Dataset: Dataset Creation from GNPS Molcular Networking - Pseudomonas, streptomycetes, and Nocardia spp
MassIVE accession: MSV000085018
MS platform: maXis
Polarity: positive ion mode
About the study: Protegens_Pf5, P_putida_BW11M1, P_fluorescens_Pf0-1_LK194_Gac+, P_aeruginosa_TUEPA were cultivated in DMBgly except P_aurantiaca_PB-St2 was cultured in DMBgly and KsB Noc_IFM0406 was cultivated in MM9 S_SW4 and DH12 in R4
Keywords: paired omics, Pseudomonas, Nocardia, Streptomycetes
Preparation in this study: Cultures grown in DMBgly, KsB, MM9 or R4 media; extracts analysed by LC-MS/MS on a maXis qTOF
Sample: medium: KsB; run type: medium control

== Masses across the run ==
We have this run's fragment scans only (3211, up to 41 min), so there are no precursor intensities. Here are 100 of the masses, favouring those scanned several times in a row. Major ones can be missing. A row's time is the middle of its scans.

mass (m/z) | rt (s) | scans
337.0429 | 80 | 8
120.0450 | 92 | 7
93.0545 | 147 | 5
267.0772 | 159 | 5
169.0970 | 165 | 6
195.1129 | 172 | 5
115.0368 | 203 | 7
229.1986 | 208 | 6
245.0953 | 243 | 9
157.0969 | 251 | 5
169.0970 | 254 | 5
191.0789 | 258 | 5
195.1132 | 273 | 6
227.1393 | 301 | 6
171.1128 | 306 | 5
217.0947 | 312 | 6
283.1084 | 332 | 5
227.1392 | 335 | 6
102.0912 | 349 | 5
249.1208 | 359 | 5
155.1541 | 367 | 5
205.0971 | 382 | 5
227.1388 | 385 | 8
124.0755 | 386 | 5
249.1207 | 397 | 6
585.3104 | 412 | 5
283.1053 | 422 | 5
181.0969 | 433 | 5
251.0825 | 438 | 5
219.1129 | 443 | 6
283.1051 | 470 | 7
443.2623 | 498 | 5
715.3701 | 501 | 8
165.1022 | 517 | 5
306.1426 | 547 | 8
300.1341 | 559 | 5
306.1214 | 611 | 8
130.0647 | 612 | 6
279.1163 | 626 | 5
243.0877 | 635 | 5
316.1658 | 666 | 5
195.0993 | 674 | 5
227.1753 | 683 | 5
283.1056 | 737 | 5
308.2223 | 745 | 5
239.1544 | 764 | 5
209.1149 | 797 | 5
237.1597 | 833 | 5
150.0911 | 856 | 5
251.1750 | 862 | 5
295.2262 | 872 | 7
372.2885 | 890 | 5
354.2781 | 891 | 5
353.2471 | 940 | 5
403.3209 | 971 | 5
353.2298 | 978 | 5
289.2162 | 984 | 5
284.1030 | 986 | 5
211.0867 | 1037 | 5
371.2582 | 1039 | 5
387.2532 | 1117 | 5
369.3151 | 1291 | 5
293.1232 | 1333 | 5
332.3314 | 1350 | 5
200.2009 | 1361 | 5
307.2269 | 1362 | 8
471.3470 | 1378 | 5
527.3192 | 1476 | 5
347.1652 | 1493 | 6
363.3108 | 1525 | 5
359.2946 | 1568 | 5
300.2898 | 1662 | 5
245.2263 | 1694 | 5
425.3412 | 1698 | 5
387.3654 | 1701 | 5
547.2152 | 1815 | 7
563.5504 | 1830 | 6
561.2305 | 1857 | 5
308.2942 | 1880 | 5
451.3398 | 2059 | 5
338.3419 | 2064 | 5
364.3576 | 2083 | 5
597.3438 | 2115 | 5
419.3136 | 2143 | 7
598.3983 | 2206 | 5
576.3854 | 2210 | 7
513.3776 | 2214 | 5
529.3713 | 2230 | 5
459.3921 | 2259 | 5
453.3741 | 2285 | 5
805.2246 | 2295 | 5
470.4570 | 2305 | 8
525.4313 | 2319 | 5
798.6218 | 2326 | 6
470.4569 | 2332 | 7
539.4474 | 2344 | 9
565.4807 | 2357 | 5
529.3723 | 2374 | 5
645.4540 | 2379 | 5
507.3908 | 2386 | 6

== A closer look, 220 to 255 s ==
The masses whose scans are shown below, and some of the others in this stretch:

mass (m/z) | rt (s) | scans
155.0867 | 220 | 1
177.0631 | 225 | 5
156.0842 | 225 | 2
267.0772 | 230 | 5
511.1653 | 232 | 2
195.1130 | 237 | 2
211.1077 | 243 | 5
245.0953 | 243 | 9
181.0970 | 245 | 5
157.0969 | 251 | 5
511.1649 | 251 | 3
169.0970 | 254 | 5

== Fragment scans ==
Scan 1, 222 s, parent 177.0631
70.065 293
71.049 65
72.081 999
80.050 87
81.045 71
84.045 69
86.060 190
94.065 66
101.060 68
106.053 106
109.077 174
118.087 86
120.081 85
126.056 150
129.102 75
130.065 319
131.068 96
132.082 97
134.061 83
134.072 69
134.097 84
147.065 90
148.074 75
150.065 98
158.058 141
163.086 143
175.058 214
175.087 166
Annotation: Tentatively Cyclo-prolylglycine, O=C1NCC(=O)N2CCCC12 or a related isomer (C7H10N2O2, [M+Na]+). This ion alone may not settle the call. Estimated probability 0.51.
Peak formulas, by exact mass: 70.065 C4H8N+; 71.049 C4H7O+; 72.081 C4H10N+; 80.050 C5H6N+ (C2H4NNaO2 lost); 81.045 C4H5N2+ (C3H5NaO2 lost); 84.045 C4H6NO+ (C3H4NNaO lost); 86.060 C4H8NO+ (C3H2NNaO lost); 94.065 C6H8N+ (CH2NNaO2 lost); 101.060 C5H9O2+ (C2HN2Na lost); 106.053 C6H6N2+•; 109.077 C6H9N2+ (CHNaO2 lost)

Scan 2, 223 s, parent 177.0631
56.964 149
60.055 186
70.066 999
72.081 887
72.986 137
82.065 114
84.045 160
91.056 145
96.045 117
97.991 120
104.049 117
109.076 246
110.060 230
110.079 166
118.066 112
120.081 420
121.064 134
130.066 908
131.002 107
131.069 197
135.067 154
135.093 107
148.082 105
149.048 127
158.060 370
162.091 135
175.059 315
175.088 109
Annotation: Ion formula C7H10N2NaO2+; adduct and structure open. This ion alone may not settle the call. Some main peaks are unassigned, so the spectrum may be mixed.

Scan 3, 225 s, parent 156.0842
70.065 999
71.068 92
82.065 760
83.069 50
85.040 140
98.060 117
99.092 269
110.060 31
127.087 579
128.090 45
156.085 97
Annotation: Ion formula C8H14NS+; adduct and structure open. Estimated probability 0.91.
Peak formulas, by exact mass: 70.065 C4H8N+ (C4H6S lost); 82.065 C5H8N+ (C3H6S lost); 156.085 precursor

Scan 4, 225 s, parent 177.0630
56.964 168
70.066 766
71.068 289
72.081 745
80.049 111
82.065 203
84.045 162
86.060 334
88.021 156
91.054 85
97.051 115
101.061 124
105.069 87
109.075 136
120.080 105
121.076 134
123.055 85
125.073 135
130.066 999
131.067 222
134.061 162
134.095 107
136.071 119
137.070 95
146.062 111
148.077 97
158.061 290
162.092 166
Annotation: Ion formula C7H10N2NaO2+; adduct and structure open. This ion alone may not settle the call.

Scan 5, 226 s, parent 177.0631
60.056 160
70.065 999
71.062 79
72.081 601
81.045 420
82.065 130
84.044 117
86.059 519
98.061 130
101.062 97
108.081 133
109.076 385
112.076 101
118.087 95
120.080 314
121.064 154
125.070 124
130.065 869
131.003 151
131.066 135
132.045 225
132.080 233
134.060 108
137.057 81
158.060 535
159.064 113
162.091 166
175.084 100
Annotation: Tentatively Cyclo-prolylglycine, O=C1NCC(=O)N2CCCC12 or a related isomer (C7H10N2O2, [M+Na]+). This ion alone may not settle the call. Estimated probability 0.53.
Peak formulas, by exact mass: 70.065 C4H8N+; 72.081 C4H10N+; 81.045 C4H5N2+ (C3H5NaO2 lost); 82.065 C5H8N+ (C2H2NNaO2 lost); 84.044 C4H6NO+ (C3H4NNaO lost); 86.059 C4H8NO+ (C3H2NNaO lost); 108.081 C7H10N+ (NNaO2 lost); 109.076 C6H9N2+ (CHNaO2 lost); 112.076 C6H10NO+ (CNNaO lost); 137.057 C6H10NaO2+ (CN2 lost)

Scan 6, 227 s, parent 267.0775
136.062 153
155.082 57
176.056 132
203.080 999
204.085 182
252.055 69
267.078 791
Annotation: Ion formula probably C10H16N2NaO3S+. Estimated probability 0.70.
Peak formulas, by exact mass: 155.082 C7H11N2O2+; 176.056 C7H9N2NaO2+•; 203.080 C9H12N2NaO2+ (CH4OS lost); 267.078 precursor
Possible structures for C10H16N2O3S [M+Na]+ (probability): Cyclo(L-Pro-OMet), C[S+]([O-])CCC1NC(=O)C2CCCN2C1=O 0.29; not listed 0.71

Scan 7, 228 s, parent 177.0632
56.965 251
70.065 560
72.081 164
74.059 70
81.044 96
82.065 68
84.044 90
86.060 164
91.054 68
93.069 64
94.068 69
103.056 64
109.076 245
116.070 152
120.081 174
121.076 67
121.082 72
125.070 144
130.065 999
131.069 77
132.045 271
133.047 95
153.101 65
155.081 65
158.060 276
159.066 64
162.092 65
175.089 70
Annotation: Ion formula C7H10N2NaO2+; adduct and structure open. This ion alone may not settle the call. Some main peaks are unassigned, so the spectrum may be mixed.

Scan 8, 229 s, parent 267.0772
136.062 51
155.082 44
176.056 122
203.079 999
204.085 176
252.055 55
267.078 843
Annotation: Ion formula probably C10H16N2NaO3S+. Estimated probability 0.70.
Peak formulas, by exact mass: 155.082 C7H11N2O2+; 176.056 C7H9N2NaO2+•; 203.079 C9H12N2NaO2+ (CH4OS lost); 267.078 precursor
Possible structures for C10H16N2O3S [M+Na]+ (probability): Cyclo(L-Pro-OMet), C[S+]([O-])CCC1NC(=O)C2CCCN2C1=O 0.29; not listed 0.71

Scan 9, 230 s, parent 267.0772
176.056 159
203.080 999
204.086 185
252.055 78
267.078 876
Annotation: Ion formula probably C10H16N2NaO3S+. Estimated probability 0.70.
Peak formulas, by exact mass: 176.056 C7H9N2NaO2+•; 203.080 C9H12N2NaO2+ (CH4OS lost); 267.078 precursor
Possible structures for C10H16N2O3S [M+Na]+ (probability): Cyclo(L-Pro-OMet), C[S+]([O-])CCC1NC(=O)C2CCCN2C1=O 0.29; not listed 0.71

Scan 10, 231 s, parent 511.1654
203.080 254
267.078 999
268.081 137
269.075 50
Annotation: Ion formula probably C20H32N4NaO6S2+. Estimated probability 0.88.
Peak formulas, by exact mass: 203.080 C9H12N2NaO2+

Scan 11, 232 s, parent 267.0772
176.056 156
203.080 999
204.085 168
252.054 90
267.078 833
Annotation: Ion formula probably C10H16N2NaO3S+. Estimated probability 0.70.
Peak formulas, by exact mass: 176.056 C7H9N2NaO2+•; 203.080 C9H12N2NaO2+ (CH4OS lost); 267.078 precursor
Possible structures for C10H16N2O3S [M+Na]+ (probability): Cyclo(L-Pro-OMet), C[S+]([O-])CCC1NC(=O)C2CCCN2C1=O 0.29; not listed 0.71

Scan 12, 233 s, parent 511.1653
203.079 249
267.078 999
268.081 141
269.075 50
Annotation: Ion formula probably C20H32N4NaO6S2+. Estimated probability 0.88. Likely class: Carboxylic acids and derivatives.
Peak formulas, by exact mass: 203.079 C9H12N2NaO2+

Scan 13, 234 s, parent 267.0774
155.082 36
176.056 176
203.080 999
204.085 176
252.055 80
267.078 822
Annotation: Ion formula probably C10H16N2NaO3S+. Estimated probability 0.70.
Peak formulas, by exact mass: 176.056 C7H9N2NaO2+•; 203.080 C9H12N2NaO2+ (CH4OS lost); 267.078 precursor
Possible structures for C10H16N2O3S [M+Na]+ (probability): Cyclo(L-Pro-OMet), C[S+]([O-])CCC1NC(=O)C2CCCN2C1=O 0.28; not listed 0.72

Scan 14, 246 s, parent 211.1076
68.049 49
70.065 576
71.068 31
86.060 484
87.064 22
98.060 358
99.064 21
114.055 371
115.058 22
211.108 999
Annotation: Likely formula C10H14N2O3 ([M+H]+, ion C10H15N2O3+). Estimated probability 0.95. Likely class: Carboxylic acids and derivatives.
Peak formulas, by exact mass: 68.049 C4H6N+; 70.065 C4H8N+; 86.060 C4H8NO+; 98.060 C5H8NO+; 114.055 C5H8NO2+ (C5H7NO lost); 211.108 precursor
Possible structures for C10H14N2O3 [M+H]+ (probability): Cyclic-Pro-hyp, O=C1C2CC(O)CN2C(=O)C2CCCN12 0.43; not listed 0.57

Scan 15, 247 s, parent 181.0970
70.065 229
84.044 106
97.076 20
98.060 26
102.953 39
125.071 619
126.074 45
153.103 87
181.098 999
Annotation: Ion formula C9H13N2O2+; adduct and structure open. Estimated probability 1.00.
Peak formulas, by exact mass: 70.065 C4H8N+; 84.044 C4H6NO+ (C5H7NO lost); 98.060 C5H8NO+ (C4H5NO lost); 125.071 C6H9N2O+ (C3H4O lost); 153.103 C8H13N2O+ (CO lost); 181.098 precursor

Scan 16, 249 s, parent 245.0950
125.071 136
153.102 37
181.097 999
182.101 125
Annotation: Likely formula C10H16N2O3S ([M+H]+, ion C10H17N2O3S+). Estimated probability 1.00. Likely class: Carboxylic acids and derivatives.
Peak formulas, by exact mass: 125.071 C6H9N2O+; 181.097 C9H13N2O2+ (CH4OS lost)
Possible structures for C10H16N2O3S [M+H]+ (probability): Cyclo(L-Pro-OMet), C[S+]([O-])CCC1NC(=O)C2CCCN2C1=O 0.46; not listed 0.54

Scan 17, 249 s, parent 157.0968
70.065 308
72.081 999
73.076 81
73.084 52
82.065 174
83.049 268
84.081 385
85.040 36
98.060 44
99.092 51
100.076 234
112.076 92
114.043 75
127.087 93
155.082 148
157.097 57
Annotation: Likely formula C7H12N2O2 ([M+H]+, ion C7H13N2O2+). Estimated probability 0.99.
Peak formulas, by exact mass: 70.065 C4H8N+ (C3H5NO2 lost); 72.081 C4H10N+ (C3H3NO2 lost); 73.076 C3H9N2+ (C4H4O2 lost); 82.065 C5H8N+ (C2H5NO2 lost); 83.049 C5H7O+ (C2H6N2O lost); 84.081 C5H10N+ (C2H3NO2 lost); 98.060 C5H8NO+ (C2H5NO lost); 99.092 C5H11N2+ (C2H2O2 lost); 100.076 C5H10NO+ (C2H3NO lost); 112.076 C6H10NO+ (CH3NO lost); 127.087 C6H11N2O+ (CH2O lost); 157.097 precursor
Possible structures for C7H12N2O2 [M+H]+ (probability): CC(C)C1NC(=O)CNC1=O 0.10; not listed 0.90

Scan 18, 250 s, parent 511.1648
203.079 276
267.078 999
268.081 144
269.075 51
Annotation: Ion formula probably C20H32N4NaO6S2+. Estimated probability 0.88. Likely class: Carboxylic acids and derivatives.
Peak formulas, by exact mass: 203.079 C9H12N2NaO2+

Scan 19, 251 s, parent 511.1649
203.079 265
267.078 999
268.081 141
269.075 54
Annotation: Ion formula probably C20H32N4NaO6S2+. Estimated probability 0.88. Likely class: Carboxylic acids and derivatives.
Peak formulas, by exact mass: 203.079 C9H12N2NaO2+

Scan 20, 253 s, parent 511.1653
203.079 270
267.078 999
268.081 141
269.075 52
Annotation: Ion formula probably C20H32N4NaO6S2+. Estimated probability 0.88. Likely class: Carboxylic acids and derivatives.
Peak formulas, by exact mass: 203.079 C9H12N2NaO2+

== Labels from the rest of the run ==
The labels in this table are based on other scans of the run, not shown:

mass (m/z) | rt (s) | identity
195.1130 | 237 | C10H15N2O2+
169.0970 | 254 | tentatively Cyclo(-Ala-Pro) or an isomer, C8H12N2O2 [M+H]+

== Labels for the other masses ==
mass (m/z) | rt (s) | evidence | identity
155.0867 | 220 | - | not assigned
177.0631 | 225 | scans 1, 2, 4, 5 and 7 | tentatively Cyclo-prolylglycine or an isomer, C7H10N2O2 [M+Na]+
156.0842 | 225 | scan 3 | C8H14NS+
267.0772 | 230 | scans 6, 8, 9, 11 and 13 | tentatively C10H16N2NaO3S+
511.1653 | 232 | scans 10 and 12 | tentatively C20H32N4NaO6S2+
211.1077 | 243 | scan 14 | probably C10H14N2O3 [M+H]+
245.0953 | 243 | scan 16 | probably C10H16N2O3S [M+H]+
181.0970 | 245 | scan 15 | C9H13N2O2+
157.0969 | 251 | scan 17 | probably C7H12N2O2 [M+H]+
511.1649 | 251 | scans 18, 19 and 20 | tentatively C20H32N4NaO6S2+